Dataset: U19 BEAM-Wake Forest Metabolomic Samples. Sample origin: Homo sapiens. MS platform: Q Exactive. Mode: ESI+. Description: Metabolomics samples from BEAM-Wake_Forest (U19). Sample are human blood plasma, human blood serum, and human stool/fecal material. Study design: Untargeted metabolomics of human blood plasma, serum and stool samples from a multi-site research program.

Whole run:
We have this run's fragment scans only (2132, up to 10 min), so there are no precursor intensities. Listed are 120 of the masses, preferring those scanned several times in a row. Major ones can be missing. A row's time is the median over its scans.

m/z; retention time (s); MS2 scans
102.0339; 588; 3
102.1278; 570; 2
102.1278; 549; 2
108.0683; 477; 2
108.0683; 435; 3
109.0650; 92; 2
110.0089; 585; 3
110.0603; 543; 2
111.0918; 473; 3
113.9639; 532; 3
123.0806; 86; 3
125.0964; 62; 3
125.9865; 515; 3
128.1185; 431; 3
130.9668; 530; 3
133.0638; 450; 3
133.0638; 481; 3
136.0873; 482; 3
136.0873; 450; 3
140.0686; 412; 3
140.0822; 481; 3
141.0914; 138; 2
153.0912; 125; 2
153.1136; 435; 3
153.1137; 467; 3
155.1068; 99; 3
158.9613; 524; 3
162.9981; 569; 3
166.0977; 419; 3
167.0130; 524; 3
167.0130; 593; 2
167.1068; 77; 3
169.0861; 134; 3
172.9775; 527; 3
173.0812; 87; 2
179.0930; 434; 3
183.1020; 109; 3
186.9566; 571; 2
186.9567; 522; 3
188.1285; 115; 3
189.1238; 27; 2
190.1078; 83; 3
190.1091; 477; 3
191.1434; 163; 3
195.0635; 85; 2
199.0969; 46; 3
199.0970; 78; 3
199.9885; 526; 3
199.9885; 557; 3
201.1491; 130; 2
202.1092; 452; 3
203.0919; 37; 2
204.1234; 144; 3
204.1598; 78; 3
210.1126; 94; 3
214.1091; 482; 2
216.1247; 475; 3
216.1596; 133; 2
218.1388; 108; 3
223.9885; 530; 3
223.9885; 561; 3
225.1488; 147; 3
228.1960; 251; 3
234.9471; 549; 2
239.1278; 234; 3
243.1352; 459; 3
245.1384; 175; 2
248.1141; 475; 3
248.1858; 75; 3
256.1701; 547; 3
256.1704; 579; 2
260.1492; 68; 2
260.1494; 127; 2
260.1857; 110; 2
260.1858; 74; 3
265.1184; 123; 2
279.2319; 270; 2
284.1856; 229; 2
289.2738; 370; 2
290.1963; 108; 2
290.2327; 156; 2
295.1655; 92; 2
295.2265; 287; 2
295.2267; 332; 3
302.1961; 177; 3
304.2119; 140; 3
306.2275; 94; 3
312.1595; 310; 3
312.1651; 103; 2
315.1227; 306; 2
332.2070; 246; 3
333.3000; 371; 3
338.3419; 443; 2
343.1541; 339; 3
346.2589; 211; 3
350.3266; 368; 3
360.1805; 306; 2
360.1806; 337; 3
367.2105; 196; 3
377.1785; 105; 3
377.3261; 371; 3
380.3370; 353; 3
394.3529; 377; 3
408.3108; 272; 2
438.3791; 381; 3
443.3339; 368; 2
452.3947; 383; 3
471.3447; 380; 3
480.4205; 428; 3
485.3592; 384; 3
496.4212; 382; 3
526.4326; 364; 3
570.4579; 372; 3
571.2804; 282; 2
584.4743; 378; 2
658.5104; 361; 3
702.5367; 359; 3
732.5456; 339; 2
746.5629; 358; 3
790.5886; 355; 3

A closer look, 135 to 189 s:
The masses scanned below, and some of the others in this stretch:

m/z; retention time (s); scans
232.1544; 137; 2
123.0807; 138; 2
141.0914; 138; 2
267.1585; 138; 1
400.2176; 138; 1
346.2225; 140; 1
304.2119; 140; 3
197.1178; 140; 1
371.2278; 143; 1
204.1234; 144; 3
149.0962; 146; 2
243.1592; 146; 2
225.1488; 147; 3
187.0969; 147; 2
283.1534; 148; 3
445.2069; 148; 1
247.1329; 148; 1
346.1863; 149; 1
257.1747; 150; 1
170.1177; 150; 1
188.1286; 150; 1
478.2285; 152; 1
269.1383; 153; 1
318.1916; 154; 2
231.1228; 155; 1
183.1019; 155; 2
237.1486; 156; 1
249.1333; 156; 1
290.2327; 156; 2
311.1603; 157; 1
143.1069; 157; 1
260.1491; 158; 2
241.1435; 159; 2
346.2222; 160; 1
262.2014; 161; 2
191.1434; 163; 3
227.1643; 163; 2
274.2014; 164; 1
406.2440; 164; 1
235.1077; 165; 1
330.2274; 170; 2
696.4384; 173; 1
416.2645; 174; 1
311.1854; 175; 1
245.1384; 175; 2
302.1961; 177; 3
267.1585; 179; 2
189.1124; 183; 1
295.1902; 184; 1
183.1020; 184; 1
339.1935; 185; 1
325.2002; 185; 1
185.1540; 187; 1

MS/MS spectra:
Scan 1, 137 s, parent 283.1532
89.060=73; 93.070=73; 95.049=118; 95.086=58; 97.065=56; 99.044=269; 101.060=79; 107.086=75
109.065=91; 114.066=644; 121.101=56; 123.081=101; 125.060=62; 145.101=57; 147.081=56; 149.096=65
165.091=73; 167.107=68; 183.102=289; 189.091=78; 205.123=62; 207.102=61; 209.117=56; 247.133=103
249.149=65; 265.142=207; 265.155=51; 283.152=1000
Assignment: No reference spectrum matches. No formula scored well. Neutral losses: H2O to 265.142, 2 H2O to 247.133. By mass alone: 149.096 C10H13O+, 145.101 C11H13+, 125.060 C7H9O2+, 123.081 C8H11O+, 121.101 C9H13+, 114.066 C4H8N3O+, 109.065 C7H9O+, 107.086 C8H11+, 101.060 C5H9O2+, 99.044 C5H7O2+, 97.065 C6H9O+, 95.086 C7H11+, 95.049 C6H7O+, 93.070 C7H9+, 89.060 C4H9O2+.

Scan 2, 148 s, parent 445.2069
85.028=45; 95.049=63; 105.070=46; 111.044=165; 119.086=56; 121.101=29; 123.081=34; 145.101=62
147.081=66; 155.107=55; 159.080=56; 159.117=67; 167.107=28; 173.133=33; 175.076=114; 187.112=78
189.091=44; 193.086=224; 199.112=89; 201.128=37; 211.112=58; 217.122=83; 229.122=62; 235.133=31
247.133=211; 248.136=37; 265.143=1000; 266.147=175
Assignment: C21H32O10, [M+H]+, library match (level 2). SMILES CC(C=CC1(O)C2(C)COC1(C)CC(OC1OC(CO)C(O)C(O)C1O)C2)=CC(=O)O No standard was run, so an isomer is possible.
Annotated peaks:
- 85.028 C4H5O2+
- 95.049 C6H7O+
- 105.070 C8H9+
- 111.044 C6H7O2+
- 119.086 C9H11+
- 121.101 C9H13+
- 123.081 C8H11O+
- 145.101 C11H13+
- 147.081 C10H11O+
- 159.080 C11H11O+
- 159.117 C12H15+
- 173.133 C13H17+
- 175.076 C11H11O2+
- 187.112 C13H15O+
- 189.091 C12H13O2+
- 193.086 C11H13O3+
- 199.112 C14H15O+
- 201.128 C14H17O+
- 211.112 C15H15O+
- 217.122 C14H17O2+
- 229.122 C15H17O2+
- 247.133 C15H19O3+
- 265.143 C15H21O4+

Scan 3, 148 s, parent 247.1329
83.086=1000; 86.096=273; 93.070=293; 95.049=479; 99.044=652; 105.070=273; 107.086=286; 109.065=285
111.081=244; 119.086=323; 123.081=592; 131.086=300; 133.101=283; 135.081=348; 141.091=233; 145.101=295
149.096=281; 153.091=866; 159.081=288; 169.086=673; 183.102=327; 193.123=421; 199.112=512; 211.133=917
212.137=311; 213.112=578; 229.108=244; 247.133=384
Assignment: Level 4: C15H19O3+.
Annotated peaks:
- 83.086 C6H11+
- 93.070 C7H9+
- 95.049 C6H7O+
- 99.044 C5H7O2+
- 105.070 C8H9+
- 107.086 C8H11+
- 109.065 C7H9O+
- 111.081 C7H11O+
- 119.086 C9H11+
- 123.081 C8H11O+
- 131.086 C10H11+
- 133.101 C10H13+
- 135.081 C9H11O+
- 141.091 C8H13O2+
- 145.101 C11H13+
- 149.096 C10H13O+
- 153.091 C9H13O2+
- 159.081 C11H11O+
- 169.086 C9H13O3+
- 183.102 C10H15O3+
- 193.123 C12H17O2+
- 199.112 C14H15O+
- 247.133 C15H19O3+ (precursor)

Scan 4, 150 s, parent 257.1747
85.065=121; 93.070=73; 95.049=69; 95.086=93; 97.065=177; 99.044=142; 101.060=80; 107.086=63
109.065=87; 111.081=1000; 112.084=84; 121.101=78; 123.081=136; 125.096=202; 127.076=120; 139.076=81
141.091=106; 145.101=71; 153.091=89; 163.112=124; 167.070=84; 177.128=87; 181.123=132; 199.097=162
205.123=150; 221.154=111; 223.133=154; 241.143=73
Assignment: The ion is C14H25O4+.
Annotated peaks:
- 85.065 C5H9O+
- 93.070 C7H9+
- 95.049 C6H7O+
- 95.086 C7H11+
- 97.065 C6H9O+
- 99.044 C5H7O2+
- 101.060 C5H9O2+
- 107.086 C8H11+
- 109.065 C7H9O+
- 111.081 C7H11O+
- 121.101 C9H13+
- 123.081 C8H11O+
- 125.096 C8H13O+
- 127.076 C7H11O2+
- 139.076 C8H11O2+
- 141.091 C8H13O2+
- 145.101 C11H13+
- 153.091 C9H13O2+
- 163.112 C11H15O+
- 177.128 C12H17O+
- 181.123 C11H17O2+
- 199.097 C10H15O4+
- 205.123 C13H17O2+
- 221.154 C14H21O2+
- 223.133 C13H19O3+
- 241.143 C13H21O4+

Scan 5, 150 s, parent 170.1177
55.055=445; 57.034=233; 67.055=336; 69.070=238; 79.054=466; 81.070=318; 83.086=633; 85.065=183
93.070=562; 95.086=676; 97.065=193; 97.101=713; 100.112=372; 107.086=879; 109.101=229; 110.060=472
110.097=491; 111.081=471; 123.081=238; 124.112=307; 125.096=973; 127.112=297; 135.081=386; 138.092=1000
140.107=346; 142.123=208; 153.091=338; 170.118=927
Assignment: The ion is C9H16NO2+.
Annotated peaks:
- 55.055 C4H7+
- 57.034 C3H5O+
- 67.055 C5H7+
- 69.070 C5H9+
- 79.054 C6H7+
- 81.070 C6H9+
- 83.086 C6H11+
- 85.065 C5H9O+
- 93.070 C7H9+
- 95.086 C7H11+
- 97.065 C6H9O+
- 97.101 C7H13+
- 100.112 C6H14N+
- 107.086 C8H11+
- 109.101 C8H13+
- 110.060 C6H8NO+
- 110.097 C7H12N+
- 111.081 C7H11O+
- 123.081 C8H11O+
- 124.112 C8H14N+
- 125.096 C8H13O+
- 127.112 C8H15O+
- 135.081 C9H11O+
- 138.092 C8H12NO+
- 140.107 C8H14NO+
- 142.123 C8H16NO+
- 153.091 C9H13O2+
- 170.118 C9H16NO2+ (precursor)

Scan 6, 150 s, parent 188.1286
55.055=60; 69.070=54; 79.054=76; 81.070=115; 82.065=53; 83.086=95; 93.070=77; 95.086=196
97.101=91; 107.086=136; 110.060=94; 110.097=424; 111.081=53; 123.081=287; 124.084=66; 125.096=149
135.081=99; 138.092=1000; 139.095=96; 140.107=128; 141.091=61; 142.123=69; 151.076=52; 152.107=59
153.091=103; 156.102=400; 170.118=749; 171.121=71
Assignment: Likely formula C9H17NO3 ([M+H]+, ion C9H18NO3+).
Annotated peaks:
- 55.055 C4H7+
- 69.070 C5H9+
- 79.054 C6H7+
- 81.070 C6H9+
- 82.065 C5H8N+
- 83.086 C6H11+
- 93.070 C7H9+
- 95.086 C7H11+
- 97.101 C7H13+
- 107.086 C8H11+
- 110.060 C6H8NO+
- 110.097 C7H12N+
- 111.081 C7H11O+
- 123.081 C8H11O+
- 125.096 C8H13O+
- 135.081 C9H11O+
- 138.092 C8H12NO+
- 140.107 C8H14NO+
- 141.091 C8H13O2+
- 142.123 C8H16NO+
- 152.107 C9H14NO+
- 153.091 C9H13O2+
- 156.102 C8H14NO2+
- 170.118 C9H16NO2+

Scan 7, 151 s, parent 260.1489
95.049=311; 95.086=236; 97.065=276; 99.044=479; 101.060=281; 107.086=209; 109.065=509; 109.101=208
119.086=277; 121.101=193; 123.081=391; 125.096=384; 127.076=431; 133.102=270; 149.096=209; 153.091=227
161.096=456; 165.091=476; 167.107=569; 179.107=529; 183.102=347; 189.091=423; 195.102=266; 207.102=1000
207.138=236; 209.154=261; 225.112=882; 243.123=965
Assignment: Likely formula C12H18O5 ([M+NH4]+, ion C12H22NO5+).
Annotated peaks:
- 95.049 C6H7O+
- 95.086 C7H11+
- 97.065 C6H9O+
- 99.044 C5H7O2+
- 101.060 C5H9O2+
- 107.086 C8H11+
- 109.065 C7H9O+
- 109.101 C8H13+
- 119.086 C9H11+
- 121.101 C9H13+
- 123.081 C8H11O+
- 125.096 C8H13O+
- 127.076 C7H11O2+
- 133.102 C10H13+
- 149.096 C10H13O+
- 153.091 C9H13O2+
- 161.096 C11H13O+
- 165.091 C10H13O2+
- 167.107 C10H15O2+
- 179.107 C11H15O2+
- 183.102 C10H15O3+
- 189.091 C12H13O2+
- 195.102 C11H15O3+
- 207.102 C12H15O3+
- 225.112 C12H17O4+
- 243.123 C12H19O5+

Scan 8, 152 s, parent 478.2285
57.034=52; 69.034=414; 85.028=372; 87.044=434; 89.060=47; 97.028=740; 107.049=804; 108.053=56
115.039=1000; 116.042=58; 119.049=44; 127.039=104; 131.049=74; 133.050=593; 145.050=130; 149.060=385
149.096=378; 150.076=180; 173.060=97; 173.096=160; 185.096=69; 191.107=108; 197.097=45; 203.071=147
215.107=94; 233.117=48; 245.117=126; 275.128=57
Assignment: C21H32O11, [M+NH4]+, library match (level 2). SMILES CC(CCc1ccc(O)cc1)OC1OC(COC2OCC(O)(CO)C2O)C(O)C(O)C1O Stereochemistry is not determined.
Annotated peaks:
- 57.034 C3H5O+
- 69.034 C4H5O+
- 85.028 C4H5O2+
- 87.044 C4H7O2+
- 97.028 C5H5O2+
- 107.049 C7H7O+
- 115.039 C5H7O3+
- 119.049 C8H7O+
- 127.039 C6H7O3+
- 131.049 C9H7O+
- 133.050 C5H9O4+
- 145.050 C6H9O4+
- 149.060 C9H9O2+
- 149.096 C10H13O+
- 150.076 C5H12NO4+
- 173.060 C11H9O2+
- 173.096 C12H13O+
- 185.096 C13H13O+
- 191.107 C12H15O2+
- 197.097 C14H13O+
- 203.071 C12H11O3+
- 215.107 C14H15O2+
- 233.117 C14H17O3+
- 245.117 C15H17O3+

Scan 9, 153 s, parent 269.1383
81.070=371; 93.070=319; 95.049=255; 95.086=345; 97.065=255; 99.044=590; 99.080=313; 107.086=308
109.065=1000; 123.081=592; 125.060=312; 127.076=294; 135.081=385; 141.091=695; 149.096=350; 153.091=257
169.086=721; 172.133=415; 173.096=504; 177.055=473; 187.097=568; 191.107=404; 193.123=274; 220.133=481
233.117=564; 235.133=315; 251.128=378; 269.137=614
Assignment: The ion is C14H21O5+.
Annotated peaks:
- 81.070 C6H9+
- 93.070 C7H9+
- 95.049 C6H7O+
- 95.086 C7H11+
- 97.065 C6H9O+
- 99.044 C5H7O2+
- 99.080 C6H11O+
- 107.086 C8H11+
- 109.065 C7H9O+
- 123.081 C8H11O+
- 125.060 C7H9O2+
- 127.076 C7H11O2+
- 135.081 C9H11O+
- 141.091 C8H13O2+
- 149.096 C10H13O+
- 153.091 C9H13O2+
- 169.086 C9H13O3+
- 173.096 C12H13O+
- 187.097 C9H15O4+
- 191.107 C12H15O2+
- 193.123 C12H17O2+
- 233.117 C14H17O3+
- 251.128 C14H19O4+
- 269.137 C14H21O5+ (precursor)

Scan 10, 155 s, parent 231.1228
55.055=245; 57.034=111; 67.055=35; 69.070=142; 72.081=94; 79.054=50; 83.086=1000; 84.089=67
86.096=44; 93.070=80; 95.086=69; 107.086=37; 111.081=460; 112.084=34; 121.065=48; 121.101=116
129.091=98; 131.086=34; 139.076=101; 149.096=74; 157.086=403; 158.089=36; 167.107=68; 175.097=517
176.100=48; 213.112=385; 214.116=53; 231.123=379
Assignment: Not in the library, but it fragments like Suberyl glycine (O=C(O)CCCCCCC(=O)NCC(=O)O) offset by -0.9952 = +CH -N. So [M+H]+ of C11H18O5. The formula is firmer than the structure.
Annotated peaks:
- 55.055 C4H7+
- 67.055 C5H7+
- 69.070 C5H9+
- 79.054 C6H7+
- 83.086 C6H11+
- 93.070 C7H9+
- 95.086 C7H11+
- 111.081 C7H11O+
- 121.065 C8H9O+
- 129.091 C7H13O2+
- 139.076 C8H11O2+
- 149.096 C10H13O+
- 157.086 C8H13O3+
- 167.107 C10H15O2+
- 175.097 C8H15O4+
- 213.112 C11H17O4+
- 231.123 C11H19O5+ (precursor)

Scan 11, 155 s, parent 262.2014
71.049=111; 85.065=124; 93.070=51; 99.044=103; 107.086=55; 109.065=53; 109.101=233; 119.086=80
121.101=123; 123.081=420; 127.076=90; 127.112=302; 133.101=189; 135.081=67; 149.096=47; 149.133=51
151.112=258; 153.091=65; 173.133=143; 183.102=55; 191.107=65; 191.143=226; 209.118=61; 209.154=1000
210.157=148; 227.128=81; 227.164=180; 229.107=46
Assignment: Likely formula C13H24O4 ([M+NH4]+, ion C13H28NO4+).
Annotated peaks:
- 71.049 C4H7O+
- 85.065 C5H9O+
- 93.070 C7H9+
- 99.044 C5H7O2+
- 107.086 C8H11+
- 109.065 C7H9O+
- 109.101 C8H13+
- 119.086 C9H11+
- 121.101 C9H13+
- 123.081 C8H11O+
- 127.076 C7H11O2+
- 127.112 C8H15O+
- 133.101 C10H13+
- 135.081 C9H11O+
- 149.096 C10H13O+
- 149.133 C11H17+
- 151.112 C10H15O+
- 173.133 C13H17+
- 191.143 C13H19O+
- 209.154 C13H21O2+
- 227.164 C13H23O3+

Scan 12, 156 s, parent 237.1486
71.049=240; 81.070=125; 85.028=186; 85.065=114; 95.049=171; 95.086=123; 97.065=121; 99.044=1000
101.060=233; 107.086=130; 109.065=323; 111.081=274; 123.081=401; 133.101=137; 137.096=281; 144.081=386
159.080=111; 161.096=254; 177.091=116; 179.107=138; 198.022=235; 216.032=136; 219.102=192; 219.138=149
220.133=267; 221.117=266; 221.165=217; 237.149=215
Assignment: Likely formula C14H20O3 ([M+H]+, ion C14H21O3+).
Annotated peaks:
- 71.049 C4H7O+
- 81.070 C6H9+
- 85.028 C4H5O2+
- 85.065 C5H9O+
- 95.049 C6H7O+
- 95.086 C7H11+
- 97.065 C6H9O+
- 99.044 C5H7O2+
- 101.060 C5H9O2+
- 107.086 C8H11+
- 109.065 C7H9O+
- 111.081 C7H11O+
- 123.081 C8H11O+
- 133.101 C10H13+
- 137.096 C9H13O+
- 159.080 C11H11O+
- 161.096 C11H13O+
- 177.091 C11H13O2+
- 179.107 C11H15O2+
- 219.138 C14H19O2+
- 221.117 C13H17O3+
- 237.149 C14H21O3+ (precursor)
Chance of each structure for C14H20O3 [M+H]+:
- CC(=O)C=C(C)C12OOC(C=C1C)CC2(C)C 0.44
- 5,12-dihydroxytetradeca-8,10-dien-6-yn-2-one, CCC(O)C=CC=CC#CC(O)CCC(C)=O 0.05
- something else 0.51

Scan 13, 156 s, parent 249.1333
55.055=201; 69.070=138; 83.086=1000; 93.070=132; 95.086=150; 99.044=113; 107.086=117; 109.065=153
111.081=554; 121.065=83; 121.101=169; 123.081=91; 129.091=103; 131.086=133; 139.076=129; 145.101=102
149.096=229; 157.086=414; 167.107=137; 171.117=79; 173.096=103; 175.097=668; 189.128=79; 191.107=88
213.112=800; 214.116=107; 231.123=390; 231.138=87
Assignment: Tentatively the lipid MG 8:1;O2 (C11H20O6, [M+H]+).
Annotated peaks:
- 55.055 C4H7+
- 69.070 C5H9+
- 83.086 C6H11+
- 93.070 C7H9+
- 95.086 C7H11+
- 99.044 C5H7O2+
- 107.086 C8H11+
- 109.065 C7H9O+
- 111.081 C7H11O+
- 121.065 C8H9O+
- 121.101 C9H13+
- 123.081 C8H11O+
- 129.091 C7H13O2+
- 131.086 C10H11+
- 139.076 C8H11O2+
- 149.096 C10H13O+
- 157.086 C8H13O3+
- 167.107 C10H15O2+
- 175.097 C8H15O4+
- 213.112 C11H17O4+
- 231.123 C11H19O5+

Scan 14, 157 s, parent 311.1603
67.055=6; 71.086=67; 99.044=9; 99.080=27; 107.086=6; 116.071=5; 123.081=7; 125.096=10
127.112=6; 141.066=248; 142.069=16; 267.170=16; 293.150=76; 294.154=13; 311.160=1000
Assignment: Formula C15H22N2O5 ([M+H]+), rings plus double bonds: 6. No structure assigned.
Annotated peaks:
- 71.086 C5H11+
- 99.080 C6H11O+
- 125.096 C8H13O+
- 141.066 C6H9N2O2+
- 267.170 C14H23N2O3+
- 293.150 C15H21N2O4+
- 311.160 C15H23N2O5+ (precursor)

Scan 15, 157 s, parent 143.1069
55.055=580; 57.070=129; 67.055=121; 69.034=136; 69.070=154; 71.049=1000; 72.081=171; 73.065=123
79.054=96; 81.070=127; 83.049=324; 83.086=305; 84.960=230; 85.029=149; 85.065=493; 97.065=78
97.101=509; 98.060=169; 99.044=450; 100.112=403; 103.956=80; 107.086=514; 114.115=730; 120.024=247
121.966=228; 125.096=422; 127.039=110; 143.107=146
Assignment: The ion is C8H15O2+.
Annotated peaks:
- 55.055 C4H7+
- 57.070 C4H9+
- 67.055 C5H7+
- 69.034 C4H5O+
- 69.070 C5H9+
- 71.049 C4H7O+
- 73.065 C4H9O+
- 79.054 C6H7+
- 81.070 C6H9+
- 83.049 C5H7O+
- 83.086 C6H11+
- 85.029 C4H5O2+
- 85.065 C5H9O+
- 97.065 C6H9O+
- 97.101 C7H13+
- 99.044 C5H7O2+
- 107.086 C8H11+
- 125.096 C8H13O+
- 143.107 C8H15O2+ (precursor)

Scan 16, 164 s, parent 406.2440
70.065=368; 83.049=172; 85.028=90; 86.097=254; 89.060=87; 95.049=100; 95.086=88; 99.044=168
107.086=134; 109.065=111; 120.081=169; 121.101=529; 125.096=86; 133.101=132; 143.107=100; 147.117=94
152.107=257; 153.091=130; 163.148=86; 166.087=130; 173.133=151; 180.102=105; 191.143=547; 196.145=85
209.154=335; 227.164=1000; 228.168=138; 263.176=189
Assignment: Ion formula probably C19H36NO8+. This spectrum alone may not be enough to confirm it.
Annotated peaks:
- 83.049 C5H7O+
- 85.028 C4H5O2+
- 89.060 C4H9O2+
- 95.049 C6H7O+
- 95.086 C7H11+
- 99.044 C5H7O2+
- 107.086 C8H11+
- 109.065 C7H9O+
- 121.101 C9H13+
- 125.096 C8H13O+
- 133.101 C10H13+
- 143.107 C8H15O2+
- 147.117 C11H15+
- 152.107 C9H14NO+
- 153.091 C9H13O2+
- 163.148 C12H19+
- 166.087 C9H12NO2+
- 173.133 C13H17+
- 180.102 C10H14NO2+
- 191.143 C13H19O+
- 209.154 C13H21O2+
- 227.164 C13H23O3+

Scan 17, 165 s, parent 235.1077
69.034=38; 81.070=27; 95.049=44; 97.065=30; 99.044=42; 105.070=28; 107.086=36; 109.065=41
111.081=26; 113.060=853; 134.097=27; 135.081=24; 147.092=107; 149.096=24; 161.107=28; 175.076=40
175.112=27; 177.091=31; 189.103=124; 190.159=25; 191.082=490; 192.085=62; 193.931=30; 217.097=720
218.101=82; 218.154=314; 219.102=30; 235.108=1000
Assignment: The ion is C12H15N2O3+.
Annotated peaks:
- 69.034 C4H5O+
- 95.049 C6H7O+
- 99.044 C5H7O2+
- 107.086 C8H11+
- 109.065 C7H9O+
- 113.060 C6H9O2+
- 147.092 C9H11N2+
- 175.076 C11H11O2+
- 189.103 C11H13N2O+
- 191.082 C10H11N2O2+
- 217.097 C12H13N2O2+
- 235.108 C12H15N2O3+ (precursor)
Chance of each structure for C12H14N2O3 [M+H]+:
- 6-methyl-4-morpholin-4-yl-1H-furo[3,4-c]pyridin-3-one, Cc1cc2c(c(N3CCOCC3)n1)C(=O)OC2 0.12
- 4-(2-hydroxyethyl)-6,7-dimethyl-1H-quinoxaline-2,3-dione, Cc1cc2[nH]c(=O)c(=O)n(CCO)c2cc1C 0.09
- something else 0.79

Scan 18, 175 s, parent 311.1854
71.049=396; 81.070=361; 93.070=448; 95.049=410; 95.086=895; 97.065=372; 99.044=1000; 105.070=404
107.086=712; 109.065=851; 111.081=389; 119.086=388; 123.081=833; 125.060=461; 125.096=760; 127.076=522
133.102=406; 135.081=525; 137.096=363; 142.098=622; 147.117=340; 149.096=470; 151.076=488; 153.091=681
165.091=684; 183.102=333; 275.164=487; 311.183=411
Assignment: Ion formula probably C17H27O5+.
Annotated peaks:
- 71.049 C4H7O+
- 81.070 C6H9+
- 93.070 C7H9+
- 95.049 C6H7O+
- 95.086 C7H11+
- 97.065 C6H9O+
- 99.044 C5H7O2+
- 105.070 C8H9+
- 107.086 C8H11+
- 109.065 C7H9O+
- 111.081 C7H11O+
- 119.086 C9H11+
- 123.081 C8H11O+
- 125.060 C7H9O2+
- 125.096 C8H13O+
- 127.076 C7H11O2+
- 133.102 C10H13+
- 135.081 C9H11O+
- 137.096 C9H13O+
- 147.117 C11H15+
- 149.096 C10H13O+
- 151.076 C9H11O2+
- 153.091 C9H13O2+
- 165.091 C10H13O2+
- 183.102 C10H15O3+
- 275.164 C17H23O3+
- 311.183 C17H27O5+ (precursor)

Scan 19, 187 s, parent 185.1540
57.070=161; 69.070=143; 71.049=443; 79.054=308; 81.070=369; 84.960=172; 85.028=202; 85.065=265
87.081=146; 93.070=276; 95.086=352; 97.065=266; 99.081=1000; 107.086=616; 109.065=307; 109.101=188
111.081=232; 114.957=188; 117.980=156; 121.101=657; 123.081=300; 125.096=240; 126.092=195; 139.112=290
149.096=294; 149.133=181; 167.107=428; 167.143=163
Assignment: Likely formula C11H20O2 ([M+H]+, ion C11H21O2+).
Annotated peaks:
- 57.070 C4H9+
- 69.070 C5H9+
- 71.049 C4H7O+
- 79.054 C6H7+
- 81.070 C6H9+
- 85.028 C4H5O2+
- 85.065 C5H9O+
- 87.081 C5H11O+
- 93.070 C7H9+
- 95.086 C7H11+
- 97.065 C6H9O+
- 99.081 C6H11O+
- 107.086 C8H11+
- 109.101 C8H13+
- 111.081 C7H11O+
- 121.101 C9H13+
- 123.081 C8H11O+
- 125.096 C8H13O+
- 139.112 C9H15O+
- 149.133 C11H17+
- 167.143 C11H19O+

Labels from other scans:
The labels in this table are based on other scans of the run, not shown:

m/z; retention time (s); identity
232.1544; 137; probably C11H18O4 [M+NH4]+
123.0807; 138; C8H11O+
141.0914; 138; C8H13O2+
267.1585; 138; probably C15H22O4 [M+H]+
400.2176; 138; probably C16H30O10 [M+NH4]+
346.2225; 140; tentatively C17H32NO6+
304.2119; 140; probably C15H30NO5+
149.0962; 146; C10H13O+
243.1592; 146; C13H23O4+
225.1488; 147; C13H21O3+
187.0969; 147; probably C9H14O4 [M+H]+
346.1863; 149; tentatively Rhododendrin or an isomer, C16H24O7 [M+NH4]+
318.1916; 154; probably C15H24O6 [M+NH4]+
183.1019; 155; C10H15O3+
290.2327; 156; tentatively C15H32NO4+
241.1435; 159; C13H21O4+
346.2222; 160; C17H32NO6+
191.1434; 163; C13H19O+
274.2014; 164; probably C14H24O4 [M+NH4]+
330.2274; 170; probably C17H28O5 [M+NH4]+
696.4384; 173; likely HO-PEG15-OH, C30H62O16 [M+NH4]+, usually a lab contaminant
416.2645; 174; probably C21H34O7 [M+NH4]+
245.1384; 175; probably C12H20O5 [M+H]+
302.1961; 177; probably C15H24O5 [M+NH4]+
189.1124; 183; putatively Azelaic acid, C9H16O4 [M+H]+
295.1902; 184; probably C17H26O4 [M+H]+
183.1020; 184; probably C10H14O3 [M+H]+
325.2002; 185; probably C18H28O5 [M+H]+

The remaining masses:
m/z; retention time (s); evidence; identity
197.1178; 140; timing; probably [M+H-H2O]+ of the molecule that gives 232.1544 (C11H18O4)
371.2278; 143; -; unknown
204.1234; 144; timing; probably [M+NH4]+ of the molecule that gives 187.0969 (C9H14O4)
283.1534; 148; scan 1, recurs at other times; unknown (perhaps background, or a peak's tail)
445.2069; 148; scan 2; putatively CC(C=CC1(O)C2(C)COC1(C)CC(OC1OC(CO)C(O)C(O)C1O)C2)=CC(=O)O or an isomer, C21H32O10 [M+H]+
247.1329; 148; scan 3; C15H19O3+
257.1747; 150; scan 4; C14H25O4+
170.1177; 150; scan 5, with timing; probably [M+H-H2O]+ of the molecule that gives 188.1286 (C9H17NO3)
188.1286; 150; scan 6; probably C9H17NO3 [M+H]+
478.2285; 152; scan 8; putatively CC(CCc1ccc(O)cc1)OC1OC(COC2OCC(O)(CO)C2O)C(O)C(O)C1O or an isomer, C21H32O11 [M+NH4]+
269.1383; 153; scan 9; C14H21O5+
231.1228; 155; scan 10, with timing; probably [M+H-H2O]+ of the molecule that gives 249.1333 (tentatively MG 8:1;O2)
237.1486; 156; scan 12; probably C14H20O3 [M+H]+
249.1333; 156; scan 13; tentatively MG 8:1;O2, C11H20O6 [M+H]+
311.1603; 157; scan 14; probably C15H22N2O5 [M+H]+
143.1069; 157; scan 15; C8H15O2+
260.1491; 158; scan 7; probably C12H18O5 [M+NH4]+
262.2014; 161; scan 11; probably C13H24O4 [M+NH4]+
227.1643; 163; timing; probably [M+H-H2O]+ of the molecule that gives 262.2014 (C13H24O4)
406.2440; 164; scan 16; tentatively C19H36NO8+
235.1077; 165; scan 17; C12H15N2O3+
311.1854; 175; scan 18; tentatively C17H27O5+
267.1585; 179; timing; probably [M+H-H2O]+ of the molecule that gives 302.1961 (C15H24O5)
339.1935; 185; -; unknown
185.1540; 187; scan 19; probably C11H20O2 [M+H]+

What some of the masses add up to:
- At 137 s, 2 masses probably come from one molecule, C11H18O4: 232.1544 [M+NH4]+ and 197.1178 [M+H-H2O]+.
- At 147 s, 2 masses probably come from one molecule, C9H14O4: 187.0969 [M+H]+ and 204.1234 [M+NH4]+.
- At 150 s, 2 masses probably come from one molecule, C9H17NO3: 188.1286 [M+H]+ and 170.1177 [M+H-H2O]+.
- At 156 s, 2 masses probably come from one molecule, tentatively MG 8:1;O2 (C11H20O6): 249.1333 [M+H]+ and 231.1228 [M+H-H2O]+.
- At 161 s, 2 masses probably come from one molecule, C13H24O4: 262.2014 [M+NH4]+ and 227.1643 [M+H-H2O]+.
- At 177 s, 2 masses probably come from one molecule, C15H24O5: 302.1961 [M+NH4]+ and 267.1585 [M+H-H2O]+.